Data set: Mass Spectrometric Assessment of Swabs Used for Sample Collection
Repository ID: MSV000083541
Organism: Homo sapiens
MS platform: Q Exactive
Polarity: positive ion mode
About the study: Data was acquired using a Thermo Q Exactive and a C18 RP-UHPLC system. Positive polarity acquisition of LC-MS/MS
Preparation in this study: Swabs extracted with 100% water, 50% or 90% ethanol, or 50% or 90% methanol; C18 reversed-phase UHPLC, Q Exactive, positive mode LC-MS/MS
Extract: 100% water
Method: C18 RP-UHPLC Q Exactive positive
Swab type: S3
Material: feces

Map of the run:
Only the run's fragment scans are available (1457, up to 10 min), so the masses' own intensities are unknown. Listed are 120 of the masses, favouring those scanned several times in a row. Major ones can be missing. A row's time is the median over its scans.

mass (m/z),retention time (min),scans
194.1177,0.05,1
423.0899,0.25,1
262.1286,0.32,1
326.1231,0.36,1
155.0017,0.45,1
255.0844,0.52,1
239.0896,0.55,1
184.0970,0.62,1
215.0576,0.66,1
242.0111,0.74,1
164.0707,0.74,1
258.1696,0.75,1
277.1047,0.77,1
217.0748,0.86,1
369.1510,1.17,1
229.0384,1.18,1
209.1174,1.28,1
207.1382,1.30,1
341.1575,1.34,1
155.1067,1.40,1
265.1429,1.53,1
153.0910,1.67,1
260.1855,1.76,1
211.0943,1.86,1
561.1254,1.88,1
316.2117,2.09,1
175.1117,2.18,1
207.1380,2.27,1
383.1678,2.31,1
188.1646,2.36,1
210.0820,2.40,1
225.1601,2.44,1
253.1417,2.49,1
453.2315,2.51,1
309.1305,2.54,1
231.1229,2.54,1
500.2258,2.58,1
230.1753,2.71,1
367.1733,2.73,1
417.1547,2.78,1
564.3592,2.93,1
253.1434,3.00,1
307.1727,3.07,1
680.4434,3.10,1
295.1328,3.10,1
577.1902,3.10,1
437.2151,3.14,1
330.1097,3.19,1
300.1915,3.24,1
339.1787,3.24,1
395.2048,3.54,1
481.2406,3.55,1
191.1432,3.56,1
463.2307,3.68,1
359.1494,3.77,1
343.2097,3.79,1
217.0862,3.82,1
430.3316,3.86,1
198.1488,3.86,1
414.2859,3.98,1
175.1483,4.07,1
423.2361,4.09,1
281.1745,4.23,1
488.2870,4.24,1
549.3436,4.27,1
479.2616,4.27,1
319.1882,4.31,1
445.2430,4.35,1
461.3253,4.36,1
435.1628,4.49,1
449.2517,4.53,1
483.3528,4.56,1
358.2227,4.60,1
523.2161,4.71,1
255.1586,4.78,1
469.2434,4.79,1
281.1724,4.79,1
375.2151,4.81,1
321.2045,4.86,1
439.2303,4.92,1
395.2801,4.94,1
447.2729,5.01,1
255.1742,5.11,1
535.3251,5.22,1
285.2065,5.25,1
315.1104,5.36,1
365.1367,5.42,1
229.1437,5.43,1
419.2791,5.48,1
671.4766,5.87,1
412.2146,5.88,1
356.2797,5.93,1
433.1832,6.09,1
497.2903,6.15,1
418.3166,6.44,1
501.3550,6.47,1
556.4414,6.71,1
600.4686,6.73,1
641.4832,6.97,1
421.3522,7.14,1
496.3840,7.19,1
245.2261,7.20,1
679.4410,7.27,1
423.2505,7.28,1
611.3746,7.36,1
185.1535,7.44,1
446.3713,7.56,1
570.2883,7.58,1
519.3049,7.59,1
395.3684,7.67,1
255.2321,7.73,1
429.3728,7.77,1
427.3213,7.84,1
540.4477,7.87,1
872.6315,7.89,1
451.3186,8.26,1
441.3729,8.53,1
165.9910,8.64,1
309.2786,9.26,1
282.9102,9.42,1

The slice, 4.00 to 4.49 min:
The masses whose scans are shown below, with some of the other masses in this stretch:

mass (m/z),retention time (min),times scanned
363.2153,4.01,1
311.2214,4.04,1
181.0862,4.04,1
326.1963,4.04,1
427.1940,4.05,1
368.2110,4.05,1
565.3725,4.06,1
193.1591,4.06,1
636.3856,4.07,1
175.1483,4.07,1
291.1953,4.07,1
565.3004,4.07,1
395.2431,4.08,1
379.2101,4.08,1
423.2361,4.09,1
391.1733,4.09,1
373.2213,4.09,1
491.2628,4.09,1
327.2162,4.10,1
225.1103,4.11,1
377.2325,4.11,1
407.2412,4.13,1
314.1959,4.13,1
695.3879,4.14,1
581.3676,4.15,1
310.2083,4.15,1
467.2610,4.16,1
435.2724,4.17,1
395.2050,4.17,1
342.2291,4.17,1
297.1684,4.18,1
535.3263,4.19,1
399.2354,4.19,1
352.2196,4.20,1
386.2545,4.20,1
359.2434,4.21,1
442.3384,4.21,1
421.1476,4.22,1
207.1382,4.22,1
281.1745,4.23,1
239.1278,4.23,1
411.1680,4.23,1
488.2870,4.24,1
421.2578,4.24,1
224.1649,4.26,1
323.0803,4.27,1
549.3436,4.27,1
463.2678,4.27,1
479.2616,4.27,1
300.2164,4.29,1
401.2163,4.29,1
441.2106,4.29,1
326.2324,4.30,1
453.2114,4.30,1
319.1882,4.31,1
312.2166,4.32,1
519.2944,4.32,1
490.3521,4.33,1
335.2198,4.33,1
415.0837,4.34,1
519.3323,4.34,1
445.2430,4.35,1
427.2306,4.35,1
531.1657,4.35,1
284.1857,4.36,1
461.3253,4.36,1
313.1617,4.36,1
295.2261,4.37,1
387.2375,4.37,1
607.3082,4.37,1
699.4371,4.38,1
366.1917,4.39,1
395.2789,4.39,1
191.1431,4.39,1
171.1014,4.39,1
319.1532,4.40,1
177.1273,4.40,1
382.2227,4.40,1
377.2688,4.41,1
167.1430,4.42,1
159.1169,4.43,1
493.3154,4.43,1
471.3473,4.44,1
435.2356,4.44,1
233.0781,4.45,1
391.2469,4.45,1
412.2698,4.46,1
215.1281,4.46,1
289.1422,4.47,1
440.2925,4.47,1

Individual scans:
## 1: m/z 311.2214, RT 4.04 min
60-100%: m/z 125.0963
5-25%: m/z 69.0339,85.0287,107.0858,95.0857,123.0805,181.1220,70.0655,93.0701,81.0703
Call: Composition C18H31O4+; not identified further. Estimated probability 1.00.
Fragment ions: m/z 69.0339 C4H5O+; m/z 81.0703 C6H9+; m/z 85.0287 C4H5O2+; m/z 93.0701 C7H9+; m/z 95.0857 C7H11+; m/z 107.0858 C8H11+; m/z 123.0805 C8H11O+ loss of C10H20O3; m/z 125.0963 C8H13O+ loss of C10H18O3; m/z 181.1220 C11H17O2+ loss of C7H14O2

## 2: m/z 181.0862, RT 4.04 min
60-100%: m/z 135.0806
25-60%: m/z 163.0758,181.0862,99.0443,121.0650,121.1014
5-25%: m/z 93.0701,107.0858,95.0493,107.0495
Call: Composition C10H13O3+; not identified further. Estimated probability 1.00.
Fragment ions: m/z 93.0701 C7H9+ loss of C3H4O3; m/z 95.0493 C6H7O+ loss of C4H6O2; m/z 99.0443 C5H7O2+ loss of C5H6O; m/z 107.0495 C7H7O+ loss of C3H6O2; m/z 107.0858 C8H11+ loss of C2H2O3; m/z 121.0650 C8H9O+ loss of C2H4O2; m/z 135.0806 C9H11O+ loss of CH2O2; m/z 163.0758 C10H11O2+ loss of H2O; m/z 181.0862 precursor

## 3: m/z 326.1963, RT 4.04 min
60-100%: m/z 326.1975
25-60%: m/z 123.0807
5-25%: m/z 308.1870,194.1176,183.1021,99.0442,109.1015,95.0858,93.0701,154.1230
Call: Tentative composition C17H28NO5+. Estimated probability 0.87.
Fragment ions: m/z 93.0701 C7H9+; m/z 95.0858 C7H11+; m/z 99.0442 C5H7O2+; m/z 109.1015 C8H13+; m/z 123.0807 C8H11O+; m/z 154.1230 C9H16NO+ loss of C8H12O4; m/z 183.1021 C10H15O3+ loss of C7H13NO2; m/z 194.1176 C11H16NO2+ loss of C6H12O3; m/z 308.1870 C17H26NO4+ loss of H2O; m/z 326.1975 precursor

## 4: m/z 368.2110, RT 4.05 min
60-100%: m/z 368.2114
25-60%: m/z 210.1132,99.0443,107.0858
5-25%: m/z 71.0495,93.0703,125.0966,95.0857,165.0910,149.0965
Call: Fragments with one fitting formula: 149.0965 C10H13O+, 125.0966 C8H13O+, 107.0858 C8H11+, 99.0443 C5H7O2+, 95.0857 C7H11+, 93.0703 C7H9+, 71.0495 C4H7O+. Formula: undetermined. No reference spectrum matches.

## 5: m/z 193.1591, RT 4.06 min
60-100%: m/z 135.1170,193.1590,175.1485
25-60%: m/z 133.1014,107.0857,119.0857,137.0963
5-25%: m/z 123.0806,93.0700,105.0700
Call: Composition C13H21O+; not identified further. Estimated probability 1.00.
Fragment ions: m/z 93.0700 C7H9+ loss of C6H12O; m/z 105.0700 C8H9+ loss of C5H12O; m/z 107.0857 C8H11+ loss of C5H10O; m/z 119.0857 C9H11+ loss of C4H10O; m/z 123.0806 C8H11O+ loss of C5H10; m/z 133.1014 C10H13+ loss of C3H8O; m/z 135.1170 C10H15+ loss of C3H6O; m/z 137.0963 C9H13O+ loss of C4H8; m/z 175.1485 C13H19+ loss of H2O; m/z 193.1590 precursor

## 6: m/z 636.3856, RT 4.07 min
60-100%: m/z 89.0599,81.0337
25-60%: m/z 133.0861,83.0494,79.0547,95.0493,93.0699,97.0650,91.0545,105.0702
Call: Fragments with one fitting formula: 133.0861 C6H13O3+, 105.0702 C8H9+, 97.0650 C6H9O+, 95.0493 C6H7O+, 93.0699 C7H9+, 91.0545 C7H7+, 89.0599 C4H9O2+, 83.0494 C5H7O+, 81.0337 C5H5O+, 79.0547 C6H7+. Commonly read as 133.0861 (polyethylene glycol unit), 91.0545 (benzyl or tropylium), 89.0599 (polyethylene glycol unit), though other structures fit. Formula candidates: C33H54N3O9+, score 0.44. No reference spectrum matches.

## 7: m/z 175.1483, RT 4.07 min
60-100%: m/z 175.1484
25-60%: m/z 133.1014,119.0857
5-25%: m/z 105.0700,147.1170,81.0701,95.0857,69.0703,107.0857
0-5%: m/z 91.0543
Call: Composition C13H19+; not identified further. Estimated probability 1.00.
Chance of each structure for C13H20O [M+H-H2O]+: 2,5,5-trimethyl-1,3,6,7-tetrahydronaphthalen-2-ol, CC1(O)CC=C2C(=CCCC2(C)C)C1 0.12; CC1=CC2=CC(O)CC(C)(C)C2CC1 (in silico) 0.03; not listed 0.85
Fragment ions: m/z 69.0703 C5H9+ loss of C8H10; m/z 81.0701 C6H9+ loss of C7H10; m/z 91.0543 C7H7+ loss of C6H12; m/z 95.0857 C7H11+ loss of C6H8; m/z 105.0700 C8H9+ loss of C5H10; m/z 107.0857 C8H11+ loss of C5H8; m/z 119.0857 C9H11+ loss of C4H8; m/z 133.1014 C10H13+ loss of C3H6; m/z 147.1170 C11H15+ loss of C2H4; m/z 175.1484 precursor

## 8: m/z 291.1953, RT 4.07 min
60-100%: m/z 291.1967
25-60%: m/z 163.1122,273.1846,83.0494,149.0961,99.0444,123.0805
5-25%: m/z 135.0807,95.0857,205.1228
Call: Composition C18H27O3+; not identified further. Estimated probability 1.00.
Fragment ions: m/z 83.0494 C5H7O+; m/z 95.0857 C7H11+ loss of C11H16O3; m/z 99.0444 C5H7O2+ loss of C13H20O; m/z 123.0805 C8H11O+ loss of C10H16O2; m/z 135.0807 C9H11O+ loss of C9H16O2; m/z 149.0961 C10H13O+ loss of C8H14O2; m/z 163.1122 C11H15O+ loss of C7H12O2; m/z 205.1228 C13H17O2+ loss of C5H10O; m/z 273.1846 C18H25O2+ loss of H2O; m/z 291.1967 precursor

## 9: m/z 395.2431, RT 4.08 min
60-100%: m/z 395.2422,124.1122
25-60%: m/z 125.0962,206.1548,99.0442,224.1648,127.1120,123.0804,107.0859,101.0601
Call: Ion C22H35O6+, likely [M+H]+ of C22H34O6; structure open. Estimated probability 0.78.
Fragment ions: m/z 99.0442 C5H7O2+; m/z 101.0601 C5H9O2+; m/z 107.0859 C8H11+; m/z 123.0804 C8H11O+; m/z 125.0962 C8H13O+; m/z 127.1120 C8H15O+; m/z 395.2422 precursor

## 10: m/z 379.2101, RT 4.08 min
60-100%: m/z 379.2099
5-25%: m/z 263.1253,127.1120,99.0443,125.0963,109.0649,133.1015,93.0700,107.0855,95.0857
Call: Tentative composition C19H32NaO6+. This ion alone may not settle the call. Estimated probability 0.56.
Fragment ions: m/z 93.0700 C7H9+; m/z 95.0857 C7H11+; m/z 99.0443 C5H7O2+; m/z 107.0855 C8H11+; m/z 109.0649 C7H9O+; m/z 125.0963 C8H13O+; m/z 127.1120 C8H15O+; m/z 133.1015 C10H13+; m/z 263.1253 C13H20NaO4+ loss of C6H12O2; m/z 379.2099 precursor

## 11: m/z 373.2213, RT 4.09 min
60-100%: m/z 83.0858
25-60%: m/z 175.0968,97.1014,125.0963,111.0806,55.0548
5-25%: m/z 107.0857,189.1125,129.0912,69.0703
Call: Tentative composition C19H33O7+. Estimated probability 0.88.
Fragment ions: m/z 55.0548 C4H7+; m/z 69.0703 C5H9+; m/z 83.0858 C6H11+; m/z 97.1014 C7H13+; m/z 107.0857 C8H11+; m/z 111.0806 C7H11O+; m/z 125.0963 C8H13O+; m/z 129.0912 C7H13O2+; m/z 175.0968 C8H15O4+ loss of C11H18O3; m/z 189.1125 C9H17O4+ loss of C10H16O3

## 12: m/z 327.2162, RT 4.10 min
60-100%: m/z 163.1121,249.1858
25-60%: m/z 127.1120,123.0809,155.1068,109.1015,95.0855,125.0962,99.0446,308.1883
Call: Ion C18H31O5+, likely [M+H]+ of C18H30O5; structure open. Estimated probability 0.78.
Fragment ions: m/z 95.0855 C7H11+; m/z 99.0446 C5H7O2+; m/z 109.1015 C8H13+; m/z 123.0809 C8H11O+; m/z 125.0962 C8H13O+; m/z 127.1120 C8H15O+; m/z 155.1068 C9H15O2+ loss of C9H16O3; m/z 163.1121 C11H15O+ loss of C7H16O4; m/z 249.1858 C16H25O2+ loss of C2H6O3

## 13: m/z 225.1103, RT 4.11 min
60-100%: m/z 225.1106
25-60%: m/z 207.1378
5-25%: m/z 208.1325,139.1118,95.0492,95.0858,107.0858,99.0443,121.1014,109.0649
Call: Tentative composition C10H18NaO4+. This spectrum alone may not be enough to confirm it. Estimated probability 0.59.
Fragment ions: m/z 95.0492 C6H7O+; m/z 95.0858 C7H11+ loss of C3H7NaO4; m/z 99.0443 C5H7O2+ loss of C5H11NaO2; m/z 107.0858 C8H11+; m/z 109.0649 C7H9O+; m/z 121.1014 C9H13+; m/z 139.1118 C9H15O+ loss of CH3NaO3; m/z 225.1106 precursor

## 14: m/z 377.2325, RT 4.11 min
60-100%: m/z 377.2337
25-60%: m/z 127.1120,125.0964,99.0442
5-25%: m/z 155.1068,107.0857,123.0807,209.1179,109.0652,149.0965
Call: Comes out with scan 9, and the two masses fit one molecule, C22H34O6, as [M+H]+ there and [M+H-H2O]+ here. That would make the ion C22H33O5+.
Fragment ions: m/z 99.0442 C5H7O2+; m/z 107.0857 C8H11+; m/z 109.0652 C7H9O+; m/z 123.0807 C8H11O+; m/z 125.0964 C8H13O+; m/z 127.1120 C8H15O+; m/z 149.0965 C10H13O+; m/z 155.1068 C9H15O2+; m/z 209.1179 C12H17O3+ loss of C10H16O2; m/z 377.2337 precursor

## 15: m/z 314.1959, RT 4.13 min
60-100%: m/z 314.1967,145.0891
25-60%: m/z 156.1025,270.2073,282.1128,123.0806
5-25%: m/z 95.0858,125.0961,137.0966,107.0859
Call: Tentative composition C16H28NO5+. Estimated probability 0.85.
Fragment ions: m/z 95.0858 C7H11+; m/z 107.0859 C8H11+; m/z 123.0806 C8H11O+ loss of C8H17NO4; m/z 125.0961 C8H13O+ loss of C8H15NO4; m/z 137.0966 C9H13O+ loss of C7H15NO4; m/z 145.0891 C10H11N+•; m/z 156.1025 C8H14NO2+ loss of C8H14O3; m/z 270.2073 C15H28NO3+ loss of CO2; m/z 314.1967 precursor

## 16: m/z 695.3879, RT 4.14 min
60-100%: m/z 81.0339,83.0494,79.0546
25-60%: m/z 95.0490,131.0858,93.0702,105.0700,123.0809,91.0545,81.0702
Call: Fragments with one fitting formula: 131.0858 C10H11+, 123.0809 C8H11O+, 105.0700 C8H9+, 95.0490 C6H7O+, 93.0702 C7H9+, 91.0545 C7H7+, 83.0494 C5H7O+, 81.0702 C6H9+, 81.0339 C5H5O+, 79.0546 C6H7+. Commonly read as 91.0545 (benzyl or tropylium), though other structures fit. Formula candidates: C51H51O2+, score 0.18. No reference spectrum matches.

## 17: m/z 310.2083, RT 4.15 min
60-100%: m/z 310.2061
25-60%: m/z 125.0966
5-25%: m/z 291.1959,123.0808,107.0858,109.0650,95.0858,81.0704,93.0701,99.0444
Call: Tentative composition C18H29O4+. The selected precursor is its M+1 isotope peak. Estimated probability 0.55.

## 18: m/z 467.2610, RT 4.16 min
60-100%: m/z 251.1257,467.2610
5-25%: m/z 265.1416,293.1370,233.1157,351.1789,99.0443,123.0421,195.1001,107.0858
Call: Tentative composition C23H40NaO8+. This spectrum alone may not be enough to confirm it. Estimated probability 0.56.
Fragment ions: m/z 99.0443 C5H7O2+; m/z 107.0858 C8H11+; m/z 123.0421 C5H8NaO2+; m/z 195.1001 C9H16NaO3+; m/z 233.1157 C12H18NaO3+; m/z 251.1257 C12H20NaO4+; m/z 265.1416 C13H22NaO4+; m/z 293.1370 C14H22NaO5+ loss of C9H18O3; m/z 351.1789 C17H28NaO6+ loss of C6H12O2; m/z 467.2610 precursor

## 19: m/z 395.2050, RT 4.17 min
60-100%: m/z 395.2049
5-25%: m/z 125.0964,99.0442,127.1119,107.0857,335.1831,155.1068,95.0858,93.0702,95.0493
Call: Fragments with one fitting formula: 155.1068 C9H15O2+, 127.1119 C8H15O+, 125.0964 C8H13O+, 107.0857 C8H11+, 99.0442 C5H7O2+, 95.0858 C7H11+, 95.0493 C6H7O+, 93.0702 C7H9+. Formula: undetermined. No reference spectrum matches.

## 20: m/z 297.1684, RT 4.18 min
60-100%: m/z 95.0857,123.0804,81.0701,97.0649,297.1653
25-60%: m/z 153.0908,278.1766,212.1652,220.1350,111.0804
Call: Fragments with one fitting formula: 123.0804 C8H11O+, 111.0804 C7H11O+, 97.0649 C6H9O+, 95.0857 C7H11+, 81.0701 C6H9+. Formula: undetermined. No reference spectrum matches.

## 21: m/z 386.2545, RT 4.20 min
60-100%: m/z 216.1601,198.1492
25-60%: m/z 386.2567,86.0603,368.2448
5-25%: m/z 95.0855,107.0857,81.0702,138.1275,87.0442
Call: Precursor loses H2O to 368.2448. Formula candidates: C20H36NO6+, score 0.88. If right, neutral C20H35NO6, [M+H]+. Assuming C20H36NO6+: assigned ions: 368.2448 C20H34NO5+, 216.1601 C11H22NO3+, 198.1492 C11H20NO2+, 138.1275 C9H16N+, 107.0857 C8H11+, 95.0855 C7H11+, 87.0442 C4H7O2+, 86.0603 C4H8NO+, 81.0702 C6H9+. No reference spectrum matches.

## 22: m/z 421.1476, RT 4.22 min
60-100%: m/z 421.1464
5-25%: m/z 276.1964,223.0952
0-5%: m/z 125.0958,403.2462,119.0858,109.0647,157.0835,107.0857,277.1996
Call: Fragments with one fitting formula: 119.0858 C9H11+, 109.0647 C7H9O+, 107.0857 C8H11+. Formula: undetermined. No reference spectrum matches.

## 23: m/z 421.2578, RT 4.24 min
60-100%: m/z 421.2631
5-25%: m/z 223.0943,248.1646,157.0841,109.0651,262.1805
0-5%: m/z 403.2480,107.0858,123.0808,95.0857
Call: Precursor loses H2O to 403.2480. Fragments with one fitting formula: 123.0808 C8H11O+, 109.0651 C7H9O+, 107.0858 C8H11+, 95.0857 C7H11+. Formula: undetermined. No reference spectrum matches.

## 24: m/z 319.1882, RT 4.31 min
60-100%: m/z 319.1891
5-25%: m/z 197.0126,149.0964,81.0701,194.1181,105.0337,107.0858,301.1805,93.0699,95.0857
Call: Fragments with one fitting formula: 149.0964 C10H13O+, 107.0858 C8H11+, 95.0857 C7H11+, 93.0699 C7H9+, 81.0701 C6H9+. Formula: undetermined. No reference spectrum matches.

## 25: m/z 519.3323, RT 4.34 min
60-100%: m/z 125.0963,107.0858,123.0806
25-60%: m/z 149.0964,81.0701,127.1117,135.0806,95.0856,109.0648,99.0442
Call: Tentative composition C30H47O7+. This scan alone may not settle the call. Estimated probability 0.73.
Fragment ions: m/z 81.0701 C6H9+; m/z 95.0856 C7H11+; m/z 99.0442 C5H7O2+; m/z 107.0858 C8H11+; m/z 109.0648 C7H9O+; m/z 123.0806 C8H11O+; m/z 125.0963 C8H13O+; m/z 127.1117 C8H15O+; m/z 135.0806 C9H11O+; m/z 149.0964 C10H13O+

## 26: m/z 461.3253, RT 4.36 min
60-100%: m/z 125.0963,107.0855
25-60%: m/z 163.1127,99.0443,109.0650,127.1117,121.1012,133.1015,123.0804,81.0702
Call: Composition C28H45O5+; not identified further. Estimated probability 0.93.
Fragment ions: m/z 81.0702 C6H9+; m/z 99.0443 C5H7O2+; m/z 107.0855 C8H11+; m/z 109.0650 C7H9O+; m/z 121.1012 C9H13+; m/z 123.0804 C8H11O+; m/z 125.0963 C8H13O+; m/z 127.1117 C8H15O+; m/z 133.1015 C10H13+; m/z 163.1127 C11H15O+

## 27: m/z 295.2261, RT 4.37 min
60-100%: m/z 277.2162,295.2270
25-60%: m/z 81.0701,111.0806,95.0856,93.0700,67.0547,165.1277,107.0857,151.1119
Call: Composition C18H31O3+; not identified further. Estimated probability 1.00.
Fragment ions: m/z 67.0547 C5H7+; m/z 81.0701 C6H9+; m/z 93.0700 C7H9+; m/z 95.0856 C7H11+; m/z 107.0857 C8H11+ loss of C10H20O3; m/z 111.0806 C7H11O+ loss of C11H20O2; m/z 151.1119 C10H15O+ loss of C8H16O2; m/z 165.1277 C11H17O+ loss of C7H14O2; m/z 277.2162 C18H29O2+ loss of H2O; m/z 295.2270 precursor

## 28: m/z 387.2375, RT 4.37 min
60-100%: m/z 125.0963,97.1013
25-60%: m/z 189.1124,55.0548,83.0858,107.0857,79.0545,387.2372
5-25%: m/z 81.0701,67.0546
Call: Composition C20H35O7+; not identified further. Estimated probability 1.00.
Fragment ions: m/z 55.0548 C4H7+; m/z 67.0546 C5H7+; m/z 79.0545 C6H7+; m/z 81.0701 C6H9+; m/z 83.0858 C6H11+; m/z 97.1013 C7H13+; m/z 107.0857 C8H11+; m/z 125.0963 C8H13O+; m/z 189.1124 C9H17O4+ loss of C11H18O3; m/z 387.2372 precursor

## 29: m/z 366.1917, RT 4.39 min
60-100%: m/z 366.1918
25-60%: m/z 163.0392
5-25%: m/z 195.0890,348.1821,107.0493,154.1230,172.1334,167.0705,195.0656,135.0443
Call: C19H28NO6+ fits the precursor's mass; [M+H]+ of C19H27NO6. Structure not assigned.
Fragment ions: m/z 107.0493 C7H7O+; m/z 135.0443 C8H7O2+; m/z 154.1230 C9H16NO+; m/z 163.0392 C9H7O3+; m/z 167.0705 C9H11O3+ loss of C10H17NO3; m/z 172.1334 C9H18NO2+ loss of C10H10O4; m/z 195.0656 C10H11O4+ loss of C9H17NO2; m/z 195.0890 C10H13NO3+•; m/z 348.1821 C19H26NO5+ loss of H2O; m/z 366.1918 precursor

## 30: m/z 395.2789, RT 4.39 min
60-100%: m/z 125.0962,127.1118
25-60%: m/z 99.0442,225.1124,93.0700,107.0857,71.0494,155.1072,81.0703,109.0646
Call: Composition C23H39O5+; not identified further. Estimated probability 0.96.
Fragment ions: m/z 71.0494 C4H7O+; m/z 81.0703 C6H9+; m/z 93.0700 C7H9+; m/z 99.0442 C5H7O2+; m/z 107.0857 C8H11+; m/z 109.0646 C7H9O+; m/z 125.0962 C8H13O+; m/z 127.1118 C8H15O+; m/z 155.1072 C9H15O2+; m/z 225.1124 C12H17O4+ loss of C11H22O

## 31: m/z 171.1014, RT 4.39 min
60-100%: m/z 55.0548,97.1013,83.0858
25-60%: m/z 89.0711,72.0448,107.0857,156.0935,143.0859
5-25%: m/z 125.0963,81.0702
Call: Composition C9H15O3+; not identified further. Estimated probability 1.00. Class: Lactones.
Fragment ions: m/z 55.0548 C4H7+ loss of C5H8O3; m/z 81.0702 C6H9+ loss of C3H6O3; m/z 83.0858 C6H11+ loss of C3H4O3; m/z 97.1013 C7H13+ loss of C2H2O3; m/z 107.0857 C8H11+ loss of CH2O2 + H2O; m/z 125.0963 C8H13O+ loss of CH2O2

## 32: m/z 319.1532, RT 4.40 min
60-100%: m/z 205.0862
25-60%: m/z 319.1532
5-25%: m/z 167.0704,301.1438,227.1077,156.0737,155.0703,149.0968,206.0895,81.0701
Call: Composition C18H23O5+; not identified further. Estimated probability 1.00.
Fragment ions: m/z 81.0701 C6H9+; m/z 149.0968 C10H13O+ loss of C8H10O4; m/z 155.0703 C8H11O3+ loss of C10H12O2; m/z 167.0704 C9H11O3+ loss of C9H12O2; m/z 205.0862 C12H13O3+ loss of C6H10O2; m/z 227.1077 C15H15O2+ loss of C3H8O3; m/z 301.1438 C18H21O4+ loss of H2O; m/z 319.1532 precursor

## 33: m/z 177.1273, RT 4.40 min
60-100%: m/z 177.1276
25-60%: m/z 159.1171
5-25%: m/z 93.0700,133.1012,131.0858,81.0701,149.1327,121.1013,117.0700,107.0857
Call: Composition C12H17O+; not identified further. Estimated probability 1.00.
Fragment ions: m/z 81.0701 C6H9+ loss of C6H8O; m/z 93.0700 C7H9+ loss of C5H8O; m/z 107.0857 C8H11+ loss of C4H6O; m/z 117.0700 C9H9+ loss of C3H8O; m/z 121.1013 C9H13+ loss of C3H4O; m/z 131.0858 C10H11+ loss of C2H6O; m/z 133.1012 C10H13+ loss of C2H4O; m/z 149.1327 C11H17+ loss of CO; m/z 159.1171 C12H15+ loss of H2O; m/z 177.1276 precursor

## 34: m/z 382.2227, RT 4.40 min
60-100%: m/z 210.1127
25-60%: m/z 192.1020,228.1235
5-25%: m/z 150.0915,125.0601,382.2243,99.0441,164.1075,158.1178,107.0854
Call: Formula only (level 4): C20H31NO6, [M+H]+.
Fragment ions: m/z 99.0441 C5H7O2+; m/z 107.0854 C8H11+; m/z 125.0601 C7H9O2+; m/z 150.0915 C9H12NO+; m/z 158.1178 C8H16NO2+; m/z 164.1075 C10H14NO+; m/z 192.1020 C11H14NO2+ loss of C9H18O4; m/z 210.1127 C11H16NO3+ loss of C9H16O3; m/z 228.1235 C11H18NO4+ loss of C9H14O2; m/z 382.2243 precursor

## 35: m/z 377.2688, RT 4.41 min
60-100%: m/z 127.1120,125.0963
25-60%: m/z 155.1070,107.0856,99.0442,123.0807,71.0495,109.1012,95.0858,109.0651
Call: Composition C23H37O4+; not identified further. This ion alone may not settle the call. Estimated probability 0.93.
Fragment ions: m/z 71.0495 C4H7O+; m/z 95.0858 C7H11+; m/z 99.0442 C5H7O2+; m/z 107.0856 C8H11+; m/z 109.0651 C7H9O+; m/z 109.1012 C8H13+; m/z 123.0807 C8H11O+; m/z 125.0963 C8H13O+; m/z 127.1120 C8H15O+; m/z 155.1070 C9H15O2+

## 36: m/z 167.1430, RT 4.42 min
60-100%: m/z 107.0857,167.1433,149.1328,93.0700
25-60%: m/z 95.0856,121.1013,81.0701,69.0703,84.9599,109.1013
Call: Composition C11H19O+; not identified further. Estimated probability 1.00.
Fragment ions: m/z 69.0703 C5H9+ loss of C6H10O; m/z 81.0701 C6H9+ loss of C5H10O; m/z 93.0700 C7H9+ loss of C4H10O; m/z 95.0856 C7H11+ loss of C4H8O; m/z 107.0857 C8H11+ loss of C3H8O; m/z 109.1013 C8H13+ loss of C3H6O; m/z 121.1013 C9H13+ loss of C2H6O; m/z 149.1328 C11H17+ loss of H2O; m/z 167.1433 precursor

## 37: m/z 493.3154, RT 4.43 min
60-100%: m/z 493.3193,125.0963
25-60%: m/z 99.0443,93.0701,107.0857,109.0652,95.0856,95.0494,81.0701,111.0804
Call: Tentative composition C28H45O7+. This scan alone may not settle the call. Estimated probability 0.77.
Fragment ions: m/z 81.0701 C6H9+; m/z 93.0701 C7H9+; m/z 95.0494 C6H7O+; m/z 95.0856 C7H11+; m/z 99.0443 C5H7O2+; m/z 107.0857 C8H11+; m/z 109.0652 C7H9O+; m/z 111.0804 C7H11O+; m/z 125.0963 C8H13O+; m/z 493.3193 precursor

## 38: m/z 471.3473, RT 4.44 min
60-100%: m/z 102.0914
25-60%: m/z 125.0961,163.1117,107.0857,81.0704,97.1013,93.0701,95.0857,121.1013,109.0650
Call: Composition C30H47O4+; not identified further. Estimated probability 0.93.
Fragment ions: m/z 81.0704 C6H9+; m/z 93.0701 C7H9+; m/z 95.0857 C7H11+; m/z 97.1013 C7H13+; m/z 107.0857 C8H11+; m/z 109.0650 C7H9O+; m/z 121.1013 C9H13+; m/z 125.0961 C8H13O+; m/z 163.1117 C11H15O+

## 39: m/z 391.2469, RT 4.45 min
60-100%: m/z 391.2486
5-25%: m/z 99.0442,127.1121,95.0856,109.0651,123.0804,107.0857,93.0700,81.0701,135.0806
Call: Fragments with one fitting formula: 135.0806 C9H11O+, 127.1121 C8H15O+, 123.0804 C8H11O+, 109.0651 C7H9O+, 107.0857 C8H11+, 99.0442 C5H7O2+, 95.0856 C7H11+, 93.0700 C7H9+, 81.0701 C6H9+. Formula: undetermined. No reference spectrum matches.

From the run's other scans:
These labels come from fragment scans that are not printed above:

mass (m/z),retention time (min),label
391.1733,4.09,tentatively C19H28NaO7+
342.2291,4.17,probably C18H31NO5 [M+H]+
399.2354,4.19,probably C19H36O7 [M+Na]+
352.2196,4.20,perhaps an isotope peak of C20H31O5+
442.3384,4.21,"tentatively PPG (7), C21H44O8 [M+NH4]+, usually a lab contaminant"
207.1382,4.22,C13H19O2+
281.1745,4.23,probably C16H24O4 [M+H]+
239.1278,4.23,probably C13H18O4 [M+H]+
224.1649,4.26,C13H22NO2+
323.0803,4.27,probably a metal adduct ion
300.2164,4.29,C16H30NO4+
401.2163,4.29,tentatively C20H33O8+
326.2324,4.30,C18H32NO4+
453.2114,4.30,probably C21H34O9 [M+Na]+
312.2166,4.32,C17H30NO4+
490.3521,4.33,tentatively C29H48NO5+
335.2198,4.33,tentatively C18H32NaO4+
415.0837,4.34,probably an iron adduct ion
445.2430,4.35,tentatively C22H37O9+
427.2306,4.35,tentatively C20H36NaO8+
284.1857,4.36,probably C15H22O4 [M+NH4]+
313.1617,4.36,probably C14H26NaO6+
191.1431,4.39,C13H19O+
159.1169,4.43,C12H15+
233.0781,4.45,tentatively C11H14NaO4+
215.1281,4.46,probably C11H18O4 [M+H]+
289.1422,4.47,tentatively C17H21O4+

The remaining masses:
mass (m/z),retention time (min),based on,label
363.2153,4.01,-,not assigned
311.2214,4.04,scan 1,C18H31O4+
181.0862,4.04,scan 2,C10H13O3+
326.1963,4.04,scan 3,tentatively C17H28NO5+
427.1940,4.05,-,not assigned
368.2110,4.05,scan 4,not assigned
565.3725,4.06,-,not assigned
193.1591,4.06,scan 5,C13H21O+
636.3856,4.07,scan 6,not assigned
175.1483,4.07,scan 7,C13H19+
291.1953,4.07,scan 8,C18H27O3+
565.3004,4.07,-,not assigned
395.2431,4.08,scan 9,probably C22H34O6 [M+H]+
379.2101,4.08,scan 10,tentatively C19H32NaO6+
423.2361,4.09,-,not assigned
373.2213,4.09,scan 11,tentatively C19H33O7+
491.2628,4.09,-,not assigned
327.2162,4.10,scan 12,probably C18H30O5 [M+H]+
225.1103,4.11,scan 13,tentatively C10H18NaO4+
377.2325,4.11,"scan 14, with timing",probably [M+H-H2O]+ of the molecule that gives 395.2431 (C22H34O6)
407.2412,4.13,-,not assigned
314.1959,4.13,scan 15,tentatively C16H28NO5+
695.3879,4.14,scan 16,not assigned
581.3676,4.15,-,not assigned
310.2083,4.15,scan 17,perhaps an isotope peak of C18H29O4+
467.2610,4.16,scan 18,tentatively C23H40NaO8+
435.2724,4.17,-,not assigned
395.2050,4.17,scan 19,not assigned
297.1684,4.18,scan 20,not assigned
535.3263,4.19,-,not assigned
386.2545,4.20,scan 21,not assigned
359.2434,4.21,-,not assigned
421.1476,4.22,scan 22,not assigned
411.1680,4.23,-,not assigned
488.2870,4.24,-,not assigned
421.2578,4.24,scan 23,not assigned
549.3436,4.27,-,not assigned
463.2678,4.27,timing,"probably [M+K]+ of the molecule that gives 442.3384 (tentatively PPG (7)), usually a lab contaminant"
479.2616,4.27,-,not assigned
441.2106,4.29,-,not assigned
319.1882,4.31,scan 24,not assigned
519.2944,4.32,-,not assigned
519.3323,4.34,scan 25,tentatively C30H47O7+
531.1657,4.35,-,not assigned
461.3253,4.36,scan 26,C28H45O5+
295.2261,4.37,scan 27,C18H31O3+
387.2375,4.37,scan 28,C20H35O7+
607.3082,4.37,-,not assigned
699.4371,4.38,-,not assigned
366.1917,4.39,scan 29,probably C19H27NO6 [M+H]+
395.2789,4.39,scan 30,C23H39O5+
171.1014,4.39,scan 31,C9H15O3+
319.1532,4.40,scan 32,C18H23O5+
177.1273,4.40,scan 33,C12H17O+
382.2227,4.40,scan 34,probably C20H31NO6 [M+H]+
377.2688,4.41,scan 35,probably C23H37O4+
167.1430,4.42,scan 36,C11H19O+
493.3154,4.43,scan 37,tentatively C28H45O7+
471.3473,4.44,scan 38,C30H47O4+
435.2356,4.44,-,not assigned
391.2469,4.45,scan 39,not assigned
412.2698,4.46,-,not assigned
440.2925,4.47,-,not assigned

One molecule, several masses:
- At 4.08 min, 2 masses probably come from one molecule, C22H34O6: 395.2431 [M+H]+ and 377.2325 [M+H-H2O]+.
- At 4.21 min, 2 masses probably come from one molecule, tentatively PPG (7) (C21H44O8), usually a lab contaminant: 442.3384 [M+NH4]+ and 463.2678 [M+K]+.